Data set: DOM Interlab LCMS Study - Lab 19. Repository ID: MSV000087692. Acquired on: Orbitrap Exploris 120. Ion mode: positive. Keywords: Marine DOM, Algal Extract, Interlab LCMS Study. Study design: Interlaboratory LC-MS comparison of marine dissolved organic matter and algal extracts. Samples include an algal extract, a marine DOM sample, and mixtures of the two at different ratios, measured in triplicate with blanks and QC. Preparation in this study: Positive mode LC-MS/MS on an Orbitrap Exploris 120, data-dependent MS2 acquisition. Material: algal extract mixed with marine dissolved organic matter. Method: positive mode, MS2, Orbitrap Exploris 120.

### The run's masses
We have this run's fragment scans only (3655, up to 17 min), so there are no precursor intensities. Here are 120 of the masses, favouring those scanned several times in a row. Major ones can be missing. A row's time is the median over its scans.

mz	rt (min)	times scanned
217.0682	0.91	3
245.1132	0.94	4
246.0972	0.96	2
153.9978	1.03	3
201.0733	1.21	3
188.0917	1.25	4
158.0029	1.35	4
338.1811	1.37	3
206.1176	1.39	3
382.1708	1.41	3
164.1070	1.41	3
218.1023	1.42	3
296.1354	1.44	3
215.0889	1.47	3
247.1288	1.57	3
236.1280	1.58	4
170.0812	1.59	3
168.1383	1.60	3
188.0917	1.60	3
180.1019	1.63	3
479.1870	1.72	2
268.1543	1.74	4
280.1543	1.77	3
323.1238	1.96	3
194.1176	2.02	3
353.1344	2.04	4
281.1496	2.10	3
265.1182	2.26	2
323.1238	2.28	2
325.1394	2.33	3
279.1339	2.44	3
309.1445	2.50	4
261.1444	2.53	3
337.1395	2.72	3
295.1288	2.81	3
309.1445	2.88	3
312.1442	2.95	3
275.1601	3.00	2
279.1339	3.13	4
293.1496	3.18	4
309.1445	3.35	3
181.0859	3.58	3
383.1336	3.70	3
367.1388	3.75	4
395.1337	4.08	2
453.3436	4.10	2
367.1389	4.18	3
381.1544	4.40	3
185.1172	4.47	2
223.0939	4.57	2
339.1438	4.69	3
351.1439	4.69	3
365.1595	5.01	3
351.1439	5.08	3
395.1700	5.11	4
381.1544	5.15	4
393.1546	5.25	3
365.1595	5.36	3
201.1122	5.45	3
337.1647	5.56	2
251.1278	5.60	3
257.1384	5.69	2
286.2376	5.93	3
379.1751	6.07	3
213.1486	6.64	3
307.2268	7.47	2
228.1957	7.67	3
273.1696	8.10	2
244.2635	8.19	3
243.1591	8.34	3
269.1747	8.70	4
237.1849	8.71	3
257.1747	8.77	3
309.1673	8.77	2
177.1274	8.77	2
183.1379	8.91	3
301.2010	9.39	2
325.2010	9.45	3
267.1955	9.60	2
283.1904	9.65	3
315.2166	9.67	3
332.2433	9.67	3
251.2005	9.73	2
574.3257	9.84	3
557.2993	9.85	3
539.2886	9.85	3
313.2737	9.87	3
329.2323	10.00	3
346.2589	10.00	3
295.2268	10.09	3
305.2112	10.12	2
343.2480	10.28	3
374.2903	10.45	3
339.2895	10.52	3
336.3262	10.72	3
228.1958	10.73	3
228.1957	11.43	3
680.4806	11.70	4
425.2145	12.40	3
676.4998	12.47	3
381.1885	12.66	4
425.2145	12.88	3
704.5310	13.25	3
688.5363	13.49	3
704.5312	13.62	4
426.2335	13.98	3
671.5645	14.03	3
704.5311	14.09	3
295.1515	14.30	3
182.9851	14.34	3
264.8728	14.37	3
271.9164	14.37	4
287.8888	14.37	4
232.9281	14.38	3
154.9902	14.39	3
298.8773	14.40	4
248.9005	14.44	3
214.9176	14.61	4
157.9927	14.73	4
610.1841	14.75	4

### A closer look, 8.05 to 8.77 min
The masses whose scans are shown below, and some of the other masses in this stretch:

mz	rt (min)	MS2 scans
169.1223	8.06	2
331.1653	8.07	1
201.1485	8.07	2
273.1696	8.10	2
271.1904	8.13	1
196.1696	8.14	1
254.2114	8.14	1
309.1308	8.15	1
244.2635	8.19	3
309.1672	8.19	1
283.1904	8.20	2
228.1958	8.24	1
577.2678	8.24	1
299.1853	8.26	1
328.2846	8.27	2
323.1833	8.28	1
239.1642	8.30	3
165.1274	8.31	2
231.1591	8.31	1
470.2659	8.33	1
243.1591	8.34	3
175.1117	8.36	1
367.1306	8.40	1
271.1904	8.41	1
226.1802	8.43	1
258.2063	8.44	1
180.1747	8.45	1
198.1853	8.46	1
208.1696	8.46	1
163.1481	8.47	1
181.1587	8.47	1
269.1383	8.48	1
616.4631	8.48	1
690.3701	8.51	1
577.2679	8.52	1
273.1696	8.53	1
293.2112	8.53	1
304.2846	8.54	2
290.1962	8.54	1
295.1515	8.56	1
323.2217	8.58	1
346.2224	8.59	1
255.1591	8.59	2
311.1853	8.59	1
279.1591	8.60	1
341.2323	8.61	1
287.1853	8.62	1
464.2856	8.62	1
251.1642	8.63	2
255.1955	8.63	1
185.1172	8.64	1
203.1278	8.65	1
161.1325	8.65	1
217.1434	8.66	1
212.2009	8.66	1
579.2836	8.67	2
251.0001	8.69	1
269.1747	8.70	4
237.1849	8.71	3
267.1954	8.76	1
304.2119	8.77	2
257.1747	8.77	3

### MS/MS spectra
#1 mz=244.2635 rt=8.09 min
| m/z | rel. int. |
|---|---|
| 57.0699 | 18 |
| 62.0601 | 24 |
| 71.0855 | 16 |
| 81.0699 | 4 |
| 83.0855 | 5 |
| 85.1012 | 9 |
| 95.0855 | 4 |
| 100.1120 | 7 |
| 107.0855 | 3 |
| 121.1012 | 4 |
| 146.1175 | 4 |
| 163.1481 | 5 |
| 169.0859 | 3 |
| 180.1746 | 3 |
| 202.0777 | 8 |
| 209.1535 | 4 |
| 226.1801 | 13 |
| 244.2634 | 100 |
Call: Ion C15H34NO+, likely [M+H]+ of C15H33NO; structure open. Confidence 0.91.
Annotated peaks: 244.2634 = C15H34NO+ (precursor); 100.1120 = C6H14N+; 95.0855 = C7H11+; 85.1012 = C6H13+; 83.0855 = C6H11+; 81.0699 = C6H9+; 71.0855 = C5H11+; 62.0601 = C2H8NO+; 57.0699 = C4H9+
Chance of each structure for C15H33NO [M+H]+: 2-(tridecan-2-ylamino)ethanol, CCCCCCCCCCCC(C)NCCO, p=0.22; not listed, p=0.78

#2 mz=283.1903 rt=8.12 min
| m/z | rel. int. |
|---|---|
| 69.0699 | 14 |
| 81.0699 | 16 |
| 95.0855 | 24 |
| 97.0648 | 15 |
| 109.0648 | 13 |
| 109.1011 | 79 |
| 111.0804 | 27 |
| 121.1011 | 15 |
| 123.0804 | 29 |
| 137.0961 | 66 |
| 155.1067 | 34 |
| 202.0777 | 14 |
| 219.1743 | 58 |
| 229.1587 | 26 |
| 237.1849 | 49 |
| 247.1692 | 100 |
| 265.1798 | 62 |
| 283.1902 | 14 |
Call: Composition C16H27O4+; not identified further. Confidence 0.99.
Annotated peaks: 283.1902 = C16H27O4+ (precursor); 265.1798 = C16H25O3+ loss of H2O; 247.1692 = C16H23O2+ loss of 2 H2O; 237.1849 = C15H25O2+ loss of CH2O2; 229.1587 = C16H21O+ loss of 3 H2O; 219.1743 = C15H23O+ loss of CH2O2 + H2O; 155.1067 = C9H15O2+; 111.0804 = C7H11O+; 109.1011 = C8H13+; 109.0648 = C7H9O+; 97.0648 = C6H9O+; 95.0855 = C7H11+; 81.0699 = C6H9+; 69.0699 = C5H9+

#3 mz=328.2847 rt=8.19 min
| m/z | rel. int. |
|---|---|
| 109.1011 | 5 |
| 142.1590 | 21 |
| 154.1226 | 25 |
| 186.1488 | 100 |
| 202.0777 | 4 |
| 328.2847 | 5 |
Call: Ion formula probably C19H38NO3+. Confidence 0.88.
Annotated peaks: 328.2847 = C19H38NO3+ (precursor); 186.1488 = C10H20NO2+; 154.1226 = C9H16NO+; 142.1590 = C9H20N+; 109.1011 = C8H13+

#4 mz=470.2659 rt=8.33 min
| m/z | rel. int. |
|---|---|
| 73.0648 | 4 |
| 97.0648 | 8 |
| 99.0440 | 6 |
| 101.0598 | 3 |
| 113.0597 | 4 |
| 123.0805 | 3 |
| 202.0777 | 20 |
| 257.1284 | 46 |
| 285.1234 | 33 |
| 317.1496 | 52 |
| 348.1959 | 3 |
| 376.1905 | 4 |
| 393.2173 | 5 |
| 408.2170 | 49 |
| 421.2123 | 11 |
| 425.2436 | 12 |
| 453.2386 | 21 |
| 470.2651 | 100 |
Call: Composition C26H36N3O5+; not identified further. Confidence 0.92.
Annotated peaks: 470.2651 = C26H36N3O5+ (precursor); 453.2386 = C26H33N2O5+ loss of NH3; 425.2436 = C25H33N2O4+ loss of CH3NO; 421.2123 = C25H29N2O4+; 408.2170 = C25H30NO4+ loss of CH6N2O; 393.2173 = C24H29N2O3+ loss of C2H7NO2; 376.1905 = C24H26NO3+; 348.1959 = C23H26NO2+; 317.1496 = C17H21N2O4+; 285.1234 = C16H17N2O3+; 257.1284 = C15H17N2O2+; 113.0597 = C6H9O2+; 101.0598 = C5H9O2+; 99.0440 = C5H7O2+; 97.0648 = C6H9O+; 73.0648 = C4H9O+

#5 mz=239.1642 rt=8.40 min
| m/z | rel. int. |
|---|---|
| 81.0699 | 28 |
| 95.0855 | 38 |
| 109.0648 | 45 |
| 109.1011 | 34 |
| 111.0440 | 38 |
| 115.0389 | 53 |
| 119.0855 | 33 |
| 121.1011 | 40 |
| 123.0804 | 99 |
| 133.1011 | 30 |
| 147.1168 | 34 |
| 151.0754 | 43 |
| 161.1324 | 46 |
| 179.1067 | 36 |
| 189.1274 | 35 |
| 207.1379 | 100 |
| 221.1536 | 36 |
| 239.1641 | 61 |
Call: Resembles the [M+H]+ spectrum of Methyl jasmonate (CCC=CCC1C(=O)CCC1CC(=O)OC, m/z 225.1485); the precursor differs by +CH2. Likely C14H22O3, observed as [M+H]+. The formula is firmer than the structure.
Annotated peaks: 239.1641 = C14H23O3+ (precursor); 221.1536 = C14H21O2+ loss of H2O; 207.1379 = C13H19O2+ loss of CH4O; 189.1274 = C13H17O+; 179.1067 = C11H15O2+ loss of C3H8O; 161.1324 = C12H17+ loss of C2H6O3; 151.0754 = C9H11O2+ loss of C5H12O; 147.1168 = C11H15+ loss of C3H8O3; 133.1011 = C10H13+; 119.0855 = C9H11+; 109.1011 = C8H13+; 109.0648 = C7H9O+; 95.0855 = C7H11+; 81.0699 = C6H9+

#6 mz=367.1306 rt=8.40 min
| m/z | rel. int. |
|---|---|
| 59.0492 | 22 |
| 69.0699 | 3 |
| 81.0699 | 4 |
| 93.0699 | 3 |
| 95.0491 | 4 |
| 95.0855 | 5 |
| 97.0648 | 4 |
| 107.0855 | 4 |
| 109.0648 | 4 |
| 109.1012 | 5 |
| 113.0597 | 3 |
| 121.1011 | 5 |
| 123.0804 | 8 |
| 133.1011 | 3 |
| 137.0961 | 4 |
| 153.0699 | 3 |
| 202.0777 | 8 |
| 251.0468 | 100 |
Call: Ion C18H24O6P+, likely [M+H]+ of C18H23O6P; structure open. Confidence 0.92. Class: Organic phosphoric acids and derivatives.
Annotated peaks: 251.0468 = C12H12O4P+; 109.1012 = C8H13+; 107.0855 = C8H11+; 95.0855 = C7H11+; 59.0492 = C3H7O+

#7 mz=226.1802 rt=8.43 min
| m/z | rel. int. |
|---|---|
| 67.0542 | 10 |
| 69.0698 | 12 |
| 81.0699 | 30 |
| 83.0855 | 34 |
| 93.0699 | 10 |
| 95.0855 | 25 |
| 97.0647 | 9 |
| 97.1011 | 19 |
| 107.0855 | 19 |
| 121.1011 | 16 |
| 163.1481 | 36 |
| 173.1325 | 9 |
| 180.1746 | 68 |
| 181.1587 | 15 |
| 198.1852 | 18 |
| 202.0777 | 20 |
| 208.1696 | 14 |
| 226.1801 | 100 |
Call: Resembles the [M+H-H2O]+ spectrum of FA 13:1;O2 (m/z 227.1642); the precursor differs by +HN -O. Ion formula C13H24NO2+. Treat the relationship as a lead only.
Annotated peaks: 226.1801 = C13H24NO2+ (precursor); 181.1587 = C12H21O+ loss of CH3NO; 180.1746 = C12H22N+ loss of CH2O2; 163.1481 = C12H19+ loss of CH5NO2; 107.0855 = C8H11+; 97.1011 = C7H13+; 97.0647 = C6H9O+; 95.0855 = C7H11+; 93.0699 = C7H9+; 83.0855 = C6H11+; 81.0699 = C6H9+; 69.0698 = C5H9+; 67.0542 = C5H7+

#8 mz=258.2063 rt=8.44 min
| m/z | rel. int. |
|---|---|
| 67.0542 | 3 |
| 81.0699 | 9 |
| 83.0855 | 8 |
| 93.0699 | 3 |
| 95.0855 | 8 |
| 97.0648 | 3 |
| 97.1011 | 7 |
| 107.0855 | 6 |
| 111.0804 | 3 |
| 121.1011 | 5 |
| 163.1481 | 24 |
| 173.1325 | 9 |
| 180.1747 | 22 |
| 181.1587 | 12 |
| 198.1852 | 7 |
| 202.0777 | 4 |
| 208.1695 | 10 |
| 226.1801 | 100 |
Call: Ion C14H28NO3+, likely [M+H]+ of C14H27NO3; structure open. Confidence 0.99. Class: Fatty Acyls.
Annotated peaks: 226.1801 = C13H24NO2+ loss of CH4O; 208.1695 = C13H22NO+; 198.1852 = C12H24NO+ loss of C2H4O2; 181.1587 = C12H21O+ loss of C2H7NO2; 180.1747 = C12H22N+ loss of C2H6O3; 173.1325 = C13H17+; 163.1481 = C12H19+; 107.0855 = C8H11+; 97.1011 = C7H13+; 95.0855 = C7H11+; 83.0855 = C6H11+; 81.0699 = C6H9+
Chance of each structure for C14H27NO3 [M+H]+: COC(=O)CCCCCCCCCCCC(N)=O (in silico), p=0.09; 14-amino-14-oxotetradecanoic acid, NC(=O)CCCCCCCCCCCCC(=O)O (in silico), p=0.03; not listed, p=0.88

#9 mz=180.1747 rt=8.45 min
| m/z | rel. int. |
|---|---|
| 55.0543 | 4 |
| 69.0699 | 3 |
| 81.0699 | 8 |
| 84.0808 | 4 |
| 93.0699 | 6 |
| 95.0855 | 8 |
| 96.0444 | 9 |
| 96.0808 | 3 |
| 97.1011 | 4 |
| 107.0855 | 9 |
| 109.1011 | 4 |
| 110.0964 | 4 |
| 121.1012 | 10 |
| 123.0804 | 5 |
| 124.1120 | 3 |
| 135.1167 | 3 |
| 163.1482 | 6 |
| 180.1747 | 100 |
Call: Composition C12H22N+; not identified further. Confidence 1.00.
Annotated peaks: 180.1747 = C12H22N+ (precursor); 163.1482 = C12H19+ loss of NH3; 135.1167 = C10H15+ loss of C2H7N; 124.1120 = C8H14N+ loss of C4H8; 110.0964 = C7H12N+ loss of C5H10; 109.1011 = C8H13+ loss of C4H9N; 107.0855 = C8H11+ loss of C4H11N; 97.1011 = C7H13+ loss of C5H9N; 96.0808 = C6H10N+ loss of C6H12; 95.0855 = C7H11+ loss of C5H11N; 93.0699 = C7H9+ loss of C5H13N; 84.0808 = C5H10N+ loss of C7H12; 81.0699 = C6H9+ loss of C6H13N; 69.0699 = C5H9+; 55.0543 = C4H7+

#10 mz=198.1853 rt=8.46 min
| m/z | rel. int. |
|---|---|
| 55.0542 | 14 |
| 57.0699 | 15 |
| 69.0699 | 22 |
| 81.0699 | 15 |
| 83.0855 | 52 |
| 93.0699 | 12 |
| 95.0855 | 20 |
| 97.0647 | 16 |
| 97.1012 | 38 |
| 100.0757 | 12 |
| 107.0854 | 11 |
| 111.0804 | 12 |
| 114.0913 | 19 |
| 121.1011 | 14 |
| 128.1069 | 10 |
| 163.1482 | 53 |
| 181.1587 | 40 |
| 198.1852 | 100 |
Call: Composition C12H24NO+; not identified further. Confidence 1.00.
Annotated peaks: 198.1852 = C12H24NO+ (precursor); 181.1587 = C12H21O+ loss of NH3; 163.1482 = C12H19+ loss of H2O + NH3; 128.1069 = C7H14NO+ loss of C5H10; 114.0913 = C6H12NO+ loss of C6H12; 111.0804 = C7H11O+ loss of C5H13N; 107.0854 = C8H11+; 100.0757 = C5H10NO+ loss of C7H14; 97.1012 = C7H13+; 97.0647 = C6H9O+; 95.0855 = C7H11+; 93.0699 = C7H9+; 83.0855 = C6H11+; 81.0699 = C6H9+; 69.0699 = C5H9+; 57.0699 = C4H9+; 55.0542 = C4H7+

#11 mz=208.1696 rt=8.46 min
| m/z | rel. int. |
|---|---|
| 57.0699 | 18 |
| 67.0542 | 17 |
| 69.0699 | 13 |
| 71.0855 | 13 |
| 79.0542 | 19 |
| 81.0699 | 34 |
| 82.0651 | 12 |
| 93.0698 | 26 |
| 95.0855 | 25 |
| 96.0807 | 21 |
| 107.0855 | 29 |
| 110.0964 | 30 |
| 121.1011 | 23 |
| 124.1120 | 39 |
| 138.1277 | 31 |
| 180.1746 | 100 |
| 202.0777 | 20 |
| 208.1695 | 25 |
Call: Composition C13H22NO+; not identified further. Confidence 0.97.
Annotated peaks: 208.1695 = C13H22NO+ (precursor); 180.1746 = C12H22N+ loss of CO; 138.1277 = C9H16N+ loss of C4H6O; 124.1120 = C8H14N+ loss of C5H8O; 110.0964 = C7H12N+ loss of C6H10O; 107.0855 = C8H11+; 96.0807 = C6H10N+; 95.0855 = C7H11+; 93.0698 = C7H9+; 82.0651 = C5H8N+; 81.0699 = C6H9+; 79.0542 = C6H7+; 71.0855 = C5H11+; 69.0699 = C5H9+; 67.0542 = C5H7+; 57.0699 = C4H9+

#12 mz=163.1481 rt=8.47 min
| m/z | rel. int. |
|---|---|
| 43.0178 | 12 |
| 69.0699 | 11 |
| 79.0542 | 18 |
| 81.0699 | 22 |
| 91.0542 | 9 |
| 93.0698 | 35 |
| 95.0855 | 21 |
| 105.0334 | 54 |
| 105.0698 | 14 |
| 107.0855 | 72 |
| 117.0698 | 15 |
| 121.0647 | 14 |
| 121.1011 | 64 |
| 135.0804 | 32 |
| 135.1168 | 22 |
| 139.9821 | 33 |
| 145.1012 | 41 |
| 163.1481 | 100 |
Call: Composition C12H19+; not identified further. May be an in-source fragment. Confidence 1.00.
Annotated peaks: 163.1481 = C12H19+ (precursor); 135.1168 = C10H15+ loss of C2H4; 107.0855 = C8H11+ loss of C4H8; 105.0698 = C8H9+ loss of C4H10; 95.0855 = C7H11+ loss of C5H8; 93.0698 = C7H9+ loss of C5H10; 91.0542 = C7H7+ loss of C5H12; 81.0699 = C6H9+ loss of C6H10; 79.0542 = C6H7+ loss of C6H12; 69.0699 = C5H9+ loss of C7H10

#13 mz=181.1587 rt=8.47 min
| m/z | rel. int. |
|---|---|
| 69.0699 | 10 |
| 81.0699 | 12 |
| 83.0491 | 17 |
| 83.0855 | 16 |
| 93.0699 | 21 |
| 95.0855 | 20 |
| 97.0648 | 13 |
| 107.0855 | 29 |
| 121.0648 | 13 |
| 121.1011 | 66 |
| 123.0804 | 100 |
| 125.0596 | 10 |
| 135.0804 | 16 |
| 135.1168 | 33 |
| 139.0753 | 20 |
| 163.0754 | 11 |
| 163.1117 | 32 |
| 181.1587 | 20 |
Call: Composition C12H21O+; not identified further. Confidence 1.00.
Annotated peaks: 181.1587 = C12H21O+ (precursor); 135.1168 = C10H15+ loss of C2H6O; 107.0855 = C8H11+ loss of C4H10O; 97.0648 = C6H9O+ loss of C6H12; 95.0855 = C7H11+ loss of C5H10O; 93.0699 = C7H9+ loss of C5H12O; 83.0855 = C6H11+ loss of C6H10O; 83.0491 = C5H7O+ loss of C7H14; 81.0699 = C6H9+; 69.0699 = C5H9+

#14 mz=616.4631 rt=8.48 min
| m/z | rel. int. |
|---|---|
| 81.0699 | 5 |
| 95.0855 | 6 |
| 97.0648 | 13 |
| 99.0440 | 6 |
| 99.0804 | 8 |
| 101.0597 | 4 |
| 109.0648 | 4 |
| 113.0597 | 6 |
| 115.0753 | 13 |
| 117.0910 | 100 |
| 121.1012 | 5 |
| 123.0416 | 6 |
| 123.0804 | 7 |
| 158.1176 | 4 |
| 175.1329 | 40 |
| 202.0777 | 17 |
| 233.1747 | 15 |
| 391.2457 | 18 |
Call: Composition C30H66NO11+; not identified further. Confidence 0.99. Class: Organooxygen compounds.
Annotated peaks: 233.1747 = C12H25O4+; 175.1329 = C9H19O3+; 158.1176 = C8H16NO2+; 117.0910 = C6H13O2+; 115.0753 = C6H11O2+; 113.0597 = C6H9O2+; 101.0597 = C5H9O2+; 99.0804 = C6H11O+; 99.0440 = C5H7O2+; 97.0648 = C6H9O+; 95.0855 = C7H11+; 81.0699 = C6H9+

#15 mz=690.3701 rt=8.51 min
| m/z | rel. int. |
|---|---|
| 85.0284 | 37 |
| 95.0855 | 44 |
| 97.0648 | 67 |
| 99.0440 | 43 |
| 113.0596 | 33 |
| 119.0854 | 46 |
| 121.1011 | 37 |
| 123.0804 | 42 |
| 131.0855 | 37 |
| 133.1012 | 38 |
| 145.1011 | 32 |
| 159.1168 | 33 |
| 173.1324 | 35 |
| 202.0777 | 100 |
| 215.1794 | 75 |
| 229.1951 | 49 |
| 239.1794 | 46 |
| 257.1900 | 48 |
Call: Composition C33H56NO14+; not identified further. Confidence 0.99. Class: Glycerolipids.
Annotated peaks: 257.1900 = C18H25O+; 239.1794 = C18H23+; 229.1951 = C17H25+; 215.1794 = C16H23+; 173.1324 = C13H17+; 159.1168 = C12H15+; 145.1011 = C11H13+; 133.1012 = C10H13+; 131.0855 = C10H11+; 119.0854 = C9H11+; 113.0596 = C6H9O2+; 99.0440 = C5H7O2+; 97.0648 = C6H9O+; 95.0855 = C7H11+; 85.0284 = C4H5O2+

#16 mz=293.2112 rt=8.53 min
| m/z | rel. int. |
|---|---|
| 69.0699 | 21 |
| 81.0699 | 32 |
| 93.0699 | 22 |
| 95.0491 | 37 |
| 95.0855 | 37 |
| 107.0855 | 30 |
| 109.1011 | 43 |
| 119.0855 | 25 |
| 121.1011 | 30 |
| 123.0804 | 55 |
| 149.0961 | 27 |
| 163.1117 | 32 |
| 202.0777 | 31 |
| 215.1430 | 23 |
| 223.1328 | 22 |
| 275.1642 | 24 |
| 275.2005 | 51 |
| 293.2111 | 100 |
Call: Composition C18H29O3+; not identified further. Confidence 1.00.
Annotated peaks: 293.2111 = C18H29O3+ (precursor); 275.2005 = C18H27O2+ loss of H2O; 223.1328 = C13H19O3+ loss of C5H10; 215.1430 = C15H19O+; 163.1117 = C11H15O+; 149.0961 = C10H13O+; 119.0855 = C9H11+; 109.1011 = C8H13+; 107.0855 = C8H11+; 95.0855 = C7H11+; 95.0491 = C6H7O+; 93.0699 = C7H9+; 81.0699 = C6H9+; 69.0699 = C5H9+

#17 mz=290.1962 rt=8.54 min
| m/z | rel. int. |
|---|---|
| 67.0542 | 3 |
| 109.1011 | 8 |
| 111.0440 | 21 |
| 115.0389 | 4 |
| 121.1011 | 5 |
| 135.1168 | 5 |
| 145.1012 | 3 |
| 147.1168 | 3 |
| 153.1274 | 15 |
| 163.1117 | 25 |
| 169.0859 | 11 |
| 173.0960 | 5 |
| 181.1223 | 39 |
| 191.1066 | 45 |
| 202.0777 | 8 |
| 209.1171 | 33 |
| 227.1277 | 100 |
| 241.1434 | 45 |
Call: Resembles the [M+NH4]+ spectrum of 4-Oxododecanedioic acid (O=C(O)CCCCCCCC(=O)CCC(=O)O, m/z 262.1649); the precursor differs by +C2H4. So [M+NH4]+ of C14H24O5. The link is tentative.
Annotated peaks: 227.1277 = C12H19O4+; 209.1171 = C12H17O3+; 191.1066 = C12H15O2+; 181.1223 = C11H17O2+; 173.0960 = C12H13O+; 163.1117 = C11H15O+; 153.1274 = C10H17O+; 147.1168 = C11H15+; 145.1012 = C11H13+; 135.1168 = C10H15+; 111.0440 = C6H7O2+; 109.1011 = C8H13+

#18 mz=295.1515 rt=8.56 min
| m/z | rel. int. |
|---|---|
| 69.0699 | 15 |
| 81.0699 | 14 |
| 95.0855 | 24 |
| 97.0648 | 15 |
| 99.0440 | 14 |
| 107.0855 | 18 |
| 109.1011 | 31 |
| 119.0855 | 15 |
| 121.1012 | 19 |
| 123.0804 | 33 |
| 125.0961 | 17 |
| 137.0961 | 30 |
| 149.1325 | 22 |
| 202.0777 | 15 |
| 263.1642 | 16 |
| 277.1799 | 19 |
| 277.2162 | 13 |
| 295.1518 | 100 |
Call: Elutes with scan 17, and the two masses fit one molecule, C14H24O5, as [M+NH4]+ there and [M+Na]+ here. That would make the ion C14H24NaO5+.
Annotated peaks: 295.1518 = C14H24NaO5+ (precursor); 149.1325 = C11H17+; 125.0961 = C8H13O+; 119.0855 = C9H11+; 109.1011 = C8H13+; 107.0855 = C8H11+; 99.0440 = C5H7O2+; 97.0648 = C6H9O+; 95.0855 = C7H11+; 81.0699 = C6H9+; 69.0699 = C5H9+

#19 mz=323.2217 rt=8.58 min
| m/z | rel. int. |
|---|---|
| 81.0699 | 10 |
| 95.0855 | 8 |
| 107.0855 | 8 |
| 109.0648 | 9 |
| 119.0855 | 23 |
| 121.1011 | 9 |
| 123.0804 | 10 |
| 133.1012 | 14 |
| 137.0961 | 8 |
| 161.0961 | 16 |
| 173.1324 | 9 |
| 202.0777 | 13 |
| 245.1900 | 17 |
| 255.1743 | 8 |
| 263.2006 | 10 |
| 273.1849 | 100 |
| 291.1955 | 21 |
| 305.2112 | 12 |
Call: Composition C19H31O4+; not identified further. Confidence 1.00.
Annotated peaks: 305.2112 = C19H29O3+ loss of H2O; 291.1955 = C18H27O3+ loss of CH4O; 273.1849 = C18H25O2+; 263.2006 = C17H27O2+ loss of C2H4O2; 255.1743 = C18H23O+; 245.1900 = C17H25O+ loss of C2H6O3; 173.1324 = C13H17+; 161.0961 = C11H13O+; 133.1012 = C10H13+; 119.0855 = C9H11+; 109.0648 = C7H9O+; 107.0855 = C8H11+; 95.0855 = C7H11+; 81.0699 = C6H9+

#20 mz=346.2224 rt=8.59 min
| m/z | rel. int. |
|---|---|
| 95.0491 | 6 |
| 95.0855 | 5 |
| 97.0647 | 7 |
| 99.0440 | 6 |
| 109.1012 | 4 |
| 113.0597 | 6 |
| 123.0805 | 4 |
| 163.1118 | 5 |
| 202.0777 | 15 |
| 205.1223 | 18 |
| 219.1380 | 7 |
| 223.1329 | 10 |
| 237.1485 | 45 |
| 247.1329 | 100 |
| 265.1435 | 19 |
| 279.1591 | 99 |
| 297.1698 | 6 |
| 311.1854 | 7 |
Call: Ion C17H32NO6+, likely [M+NH4]+ of C17H28O6; structure open. Confidence 0.98.
Annotated peaks: 311.1854 = C17H27O5+ loss of H2O + NH3; 297.1698 = C16H25O5+; 279.1591 = C16H23O4+; 265.1435 = C15H21O4+; 247.1329 = C15H19O3+; 237.1485 = C14H21O3+; 219.1380 = C14H19O2+; 163.1118 = C11H15O+; 113.0597 = C6H9O2+; 99.0440 = C5H7O2+; 97.0647 = C6H9O+; 95.0855 = C7H11+; 95.0491 = C6H7O+

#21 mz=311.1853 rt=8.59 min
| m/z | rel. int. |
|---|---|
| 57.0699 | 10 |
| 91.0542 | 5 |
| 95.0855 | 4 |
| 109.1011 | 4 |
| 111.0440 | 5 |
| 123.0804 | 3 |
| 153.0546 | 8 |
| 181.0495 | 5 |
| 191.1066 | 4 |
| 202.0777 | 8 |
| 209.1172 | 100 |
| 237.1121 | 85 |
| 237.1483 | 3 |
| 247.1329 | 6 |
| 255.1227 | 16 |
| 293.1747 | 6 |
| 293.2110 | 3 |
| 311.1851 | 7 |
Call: Composition C17H27O5+; not identified further. Confidence 0.99.
Annotated peaks: 311.1851 = C17H27O5+ (precursor); 293.1747 = C17H25O4+ loss of H2O; 255.1227 = C13H19O5+ loss of C4H8; 247.1329 = C15H19O3+; 237.1121 = C13H17O4+ loss of C4H10O; 209.1172 = C12H17O3+; 181.0495 = C9H9O4+; 153.0546 = C8H9O3+; 111.0440 = C6H7O2+; 109.1011 = C8H13+; 91.0542 = C7H7+; 57.0699 = C4H9+

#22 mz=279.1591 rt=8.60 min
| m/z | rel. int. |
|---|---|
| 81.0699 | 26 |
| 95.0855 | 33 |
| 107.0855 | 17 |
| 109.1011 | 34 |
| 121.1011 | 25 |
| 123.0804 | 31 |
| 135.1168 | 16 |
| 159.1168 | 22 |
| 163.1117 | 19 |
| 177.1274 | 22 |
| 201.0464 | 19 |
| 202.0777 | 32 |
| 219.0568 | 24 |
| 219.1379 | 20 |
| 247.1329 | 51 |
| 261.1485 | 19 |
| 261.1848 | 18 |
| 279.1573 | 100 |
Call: Composition C16H23O4+; not identified further. Confidence 1.00.
Annotated peaks: 279.1573 = C16H23O4+ (precursor); 261.1485 = C16H21O3+ loss of H2O; 247.1329 = C15H19O3+ loss of CH4O; 219.1379 = C14H19O2+ loss of C2H4O2; 177.1274 = C12H17O+; 163.1117 = C11H15O+; 159.1168 = C12H15+; 135.1168 = C10H15+; 109.1011 = C8H13+; 107.0855 = C8H11+; 95.0855 = C7H11+; 81.0699 = C6H9+
Chance of each structure for C16H22O4 [M+H]+: Dibutyl phthalate, CCCCOC(=O)c1ccccc1C(=O)OCCCC, p=0.12; not listed, p=0.88

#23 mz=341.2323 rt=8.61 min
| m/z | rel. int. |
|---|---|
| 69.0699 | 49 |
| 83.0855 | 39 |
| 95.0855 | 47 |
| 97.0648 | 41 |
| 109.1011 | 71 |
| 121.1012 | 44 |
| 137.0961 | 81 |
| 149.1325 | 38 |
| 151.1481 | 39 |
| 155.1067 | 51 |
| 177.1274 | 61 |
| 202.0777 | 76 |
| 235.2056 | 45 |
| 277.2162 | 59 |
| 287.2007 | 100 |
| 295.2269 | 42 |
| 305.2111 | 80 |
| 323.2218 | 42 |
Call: Composition C19H33O5+; not identified further. Confidence 0.92.
Annotated peaks: 323.2218 = C19H31O4+ loss of H2O; 305.2111 = C19H29O3+ loss of 2 H2O; 295.2269 = C18H31O3+ loss of CH2O2; 287.2007 = C19H27O2+ loss of 3 H2O; 277.2162 = C18H29O2+ loss of CH2O2 + H2O; 235.2056 = C16H27O+; 177.1274 = C12H17O+; 155.1067 = C9H15O2+; 151.1481 = C11H19+; 149.1325 = C11H17+; 109.1011 = C8H13+; 97.0648 = C6H9O+; 95.0855 = C7H11+; 83.0855 = C6H11+; 69.0699 = C5H9+

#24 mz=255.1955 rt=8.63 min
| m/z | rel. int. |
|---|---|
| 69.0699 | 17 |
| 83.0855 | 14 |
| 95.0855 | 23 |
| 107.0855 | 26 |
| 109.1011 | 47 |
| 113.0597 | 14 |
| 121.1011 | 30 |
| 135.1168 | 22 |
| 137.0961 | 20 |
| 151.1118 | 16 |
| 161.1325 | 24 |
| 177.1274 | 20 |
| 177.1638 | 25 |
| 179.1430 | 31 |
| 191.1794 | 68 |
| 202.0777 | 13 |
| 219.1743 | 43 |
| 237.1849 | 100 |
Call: Composition C15H27O3+; not identified further. Confidence 1.00.
Annotated peaks: 237.1849 = C15H25O2+ loss of H2O; 219.1743 = C15H23O+ loss of 2 H2O; 191.1794 = C14H23+ loss of CH2O2 + H2O; 179.1430 = C12H19O+ loss of C3H8O2; 177.1638 = C13H21+ loss of C2H6O3; 177.1274 = C12H17O+; 161.1325 = C12H17+; 151.1118 = C10H15O+; 135.1168 = C10H15+; 113.0597 = C6H9O2+; 109.1011 = C8H13+; 107.0855 = C8H11+; 95.0855 = C7H11+; 83.0855 = C6H11+; 69.0699 = C5H9+

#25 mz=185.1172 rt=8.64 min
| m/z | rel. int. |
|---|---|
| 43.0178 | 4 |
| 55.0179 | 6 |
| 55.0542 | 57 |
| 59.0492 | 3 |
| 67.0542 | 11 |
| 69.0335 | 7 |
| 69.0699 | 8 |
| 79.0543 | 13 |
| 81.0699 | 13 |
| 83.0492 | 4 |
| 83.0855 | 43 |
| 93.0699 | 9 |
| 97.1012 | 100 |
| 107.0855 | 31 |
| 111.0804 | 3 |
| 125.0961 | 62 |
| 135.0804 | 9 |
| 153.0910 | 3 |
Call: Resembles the [M+H-H2O]+ spectrum of Azelaic acid (O=C(O)CCCCCCCC(=O)O, m/z 171.1016); the precursor differs by +CH2. That gives C10H17O3+. Reads as one more CH2 (methylated form or homolog). The formula is firmer than the structure.
Annotated peaks: 135.0804 = C9H11O+; 125.0961 = C8H13O+ loss of C2H4O2; 111.0804 = C7H11O+ loss of C3H6O2; 107.0855 = C8H11+ loss of C2H6O3; 97.1012 = C7H13+ loss of C3H4O3; 93.0699 = C7H9+ loss of C3H8O3; 83.0855 = C6H11+; 83.0492 = C5H7O+; 81.0699 = C6H9+; 79.0543 = C6H7+; 69.0699 = C5H9+; 69.0335 = C4H5O+; 67.0542 = C5H7+; 59.0492 = C3H7O+; 55.0542 = C4H7+; 55.0179 = C3H3O+

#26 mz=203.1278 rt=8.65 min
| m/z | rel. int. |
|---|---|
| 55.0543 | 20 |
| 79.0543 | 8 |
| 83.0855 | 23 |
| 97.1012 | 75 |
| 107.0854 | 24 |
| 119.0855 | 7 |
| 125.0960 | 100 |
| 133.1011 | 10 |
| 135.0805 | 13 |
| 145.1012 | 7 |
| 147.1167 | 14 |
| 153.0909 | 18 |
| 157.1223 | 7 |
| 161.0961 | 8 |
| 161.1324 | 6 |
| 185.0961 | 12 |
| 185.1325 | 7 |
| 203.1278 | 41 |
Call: Composition C10H19O4+; not identified further. May be an in-source fragment. Confidence 1.00.
Annotated peaks: 203.1278 = C10H19O4+ (precursor); 157.1223 = C9H17O2+ loss of CH2O2; 153.0909 = C9H13O2+; 135.0805 = C9H11O+; 125.0960 = C8H13O+ loss of C2H6O3; 119.0855 = C9H11+; 107.0854 = C8H11+; 97.1012 = C7H13+; 83.0855 = C6H11+; 79.0543 = C6H7+; 55.0543 = C4H7+

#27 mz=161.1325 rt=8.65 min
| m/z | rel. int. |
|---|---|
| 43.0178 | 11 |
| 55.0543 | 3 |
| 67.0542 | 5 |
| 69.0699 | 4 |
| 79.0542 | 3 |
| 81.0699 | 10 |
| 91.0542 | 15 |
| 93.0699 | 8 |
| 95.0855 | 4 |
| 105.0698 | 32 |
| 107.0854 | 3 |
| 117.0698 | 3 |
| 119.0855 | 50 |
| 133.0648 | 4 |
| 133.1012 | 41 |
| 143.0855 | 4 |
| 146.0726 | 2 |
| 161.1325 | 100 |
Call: Composition C12H17+; not identified further. Confidence 0.99.
Annotated peaks: 161.1325 = C12H17+ (precursor); 133.1012 = C10H13+ loss of C2H4; 119.0855 = C9H11+ loss of C3H6; 117.0698 = C9H9+ loss of C3H8; 107.0854 = C8H11+ loss of C4H6; 105.0698 = C8H9+ loss of C4H8; 95.0855 = C7H11+ loss of C5H6; 93.0699 = C7H9+ loss of C5H8; 91.0542 = C7H7+ loss of C5H10; 81.0699 = C6H9+ loss of C6H8; 79.0542 = C6H7+ loss of C6H10; 69.0699 = C5H9+ loss of C7H8; 67.0542 = C5H7+ loss of C7H10; 55.0543 = C4H7+

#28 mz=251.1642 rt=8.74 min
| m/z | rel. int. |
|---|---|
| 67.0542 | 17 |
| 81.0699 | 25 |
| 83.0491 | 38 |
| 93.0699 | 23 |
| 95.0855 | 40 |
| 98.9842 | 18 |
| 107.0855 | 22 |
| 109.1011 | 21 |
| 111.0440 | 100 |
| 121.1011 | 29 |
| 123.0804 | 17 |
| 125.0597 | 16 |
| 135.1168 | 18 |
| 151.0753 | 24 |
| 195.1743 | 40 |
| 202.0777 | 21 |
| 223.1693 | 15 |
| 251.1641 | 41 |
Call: Composition C15H23O3+; not identified further. Confidence 1.00.
Annotated peaks: 251.1641 = C15H23O3+ (precursor); 223.1693 = C14H23O2+ loss of CO; 195.1743 = C13H23O+ loss of C2O2; 151.0753 = C9H11O2+; 135.1168 = C10H15+; 125.0597 = C7H9O2+; 111.0440 = C6H7O2+; 109.1011 = C8H13+; 107.0855 = C8H11+; 95.0855 = C7H11+; 93.0699 = C7H9+; 83.0491 = C5H7O+; 81.0699 = C6H9+; 67.0542 = C5H7+

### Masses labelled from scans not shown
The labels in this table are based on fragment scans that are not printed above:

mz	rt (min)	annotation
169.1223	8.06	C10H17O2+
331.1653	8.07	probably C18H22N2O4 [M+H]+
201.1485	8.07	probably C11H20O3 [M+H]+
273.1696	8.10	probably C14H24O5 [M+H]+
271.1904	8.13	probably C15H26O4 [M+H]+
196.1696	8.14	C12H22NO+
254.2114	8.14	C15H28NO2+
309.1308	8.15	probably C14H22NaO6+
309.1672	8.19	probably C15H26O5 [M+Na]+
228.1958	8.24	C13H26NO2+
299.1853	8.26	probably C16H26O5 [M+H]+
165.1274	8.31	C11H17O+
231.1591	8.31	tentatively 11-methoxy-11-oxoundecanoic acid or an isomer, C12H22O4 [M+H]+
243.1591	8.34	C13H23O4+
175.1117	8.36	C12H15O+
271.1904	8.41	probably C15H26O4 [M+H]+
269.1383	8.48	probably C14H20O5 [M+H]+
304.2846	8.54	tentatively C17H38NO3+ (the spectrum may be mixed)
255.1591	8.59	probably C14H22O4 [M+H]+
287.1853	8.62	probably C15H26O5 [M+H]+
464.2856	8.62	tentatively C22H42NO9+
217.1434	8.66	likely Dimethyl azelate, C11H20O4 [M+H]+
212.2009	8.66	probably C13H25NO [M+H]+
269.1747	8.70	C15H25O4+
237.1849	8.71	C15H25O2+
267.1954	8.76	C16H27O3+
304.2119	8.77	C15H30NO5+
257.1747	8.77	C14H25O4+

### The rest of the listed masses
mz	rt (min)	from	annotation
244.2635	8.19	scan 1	probably C15H33NO [M+H]+
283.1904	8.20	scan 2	C16H27O4+
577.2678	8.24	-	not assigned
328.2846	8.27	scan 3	tentatively C19H38NO3+
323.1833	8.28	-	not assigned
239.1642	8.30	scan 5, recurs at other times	probably C14H22O3 [M+H]+ (perhaps background, or a peak's tail)
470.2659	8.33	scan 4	C26H36N3O5+
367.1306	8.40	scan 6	probably C18H23O6P [M+H]+
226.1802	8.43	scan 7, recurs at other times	C13H24NO2+ (perhaps background, or a peak's tail)
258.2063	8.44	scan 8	probably C14H27NO3 [M+H]+
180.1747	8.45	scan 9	C12H22N+
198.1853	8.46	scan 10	C12H24NO+
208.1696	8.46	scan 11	C13H22NO+
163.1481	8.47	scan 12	C12H19+
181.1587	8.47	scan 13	C12H21O+
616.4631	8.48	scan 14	C30H66NO11+
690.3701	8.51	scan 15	C33H56NO14+
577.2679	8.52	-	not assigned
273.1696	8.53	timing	probably [M+H]+ of the molecule that gives 290.1962 (C14H24O5)
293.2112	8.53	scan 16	C18H29O3+
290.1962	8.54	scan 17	probably C14H24O5 [M+NH4]+
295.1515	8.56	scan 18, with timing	probably [M+Na]+ of the molecule that gives 290.1962 (C14H24O5)
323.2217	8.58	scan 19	C19H31O4+
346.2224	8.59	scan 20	probably C17H28O6 [M+NH4]+
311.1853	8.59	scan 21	C17H27O5+
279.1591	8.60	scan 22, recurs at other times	C16H23O4+ (perhaps background, or a peak's tail)
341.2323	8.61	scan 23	C19H33O5+
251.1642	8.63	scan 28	C15H23O3+
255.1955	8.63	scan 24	C15H27O3+
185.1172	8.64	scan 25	C10H17O3+
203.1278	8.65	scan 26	C10H19O4+
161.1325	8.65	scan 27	C12H17+
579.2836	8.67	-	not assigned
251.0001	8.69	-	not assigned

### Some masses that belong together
- At 8.54 min, 3 masses probably come from one molecule, C14H24O5: 290.1962 [M+NH4]+, 273.1696 [M+H]+ and 295.1515 [M+Na]+.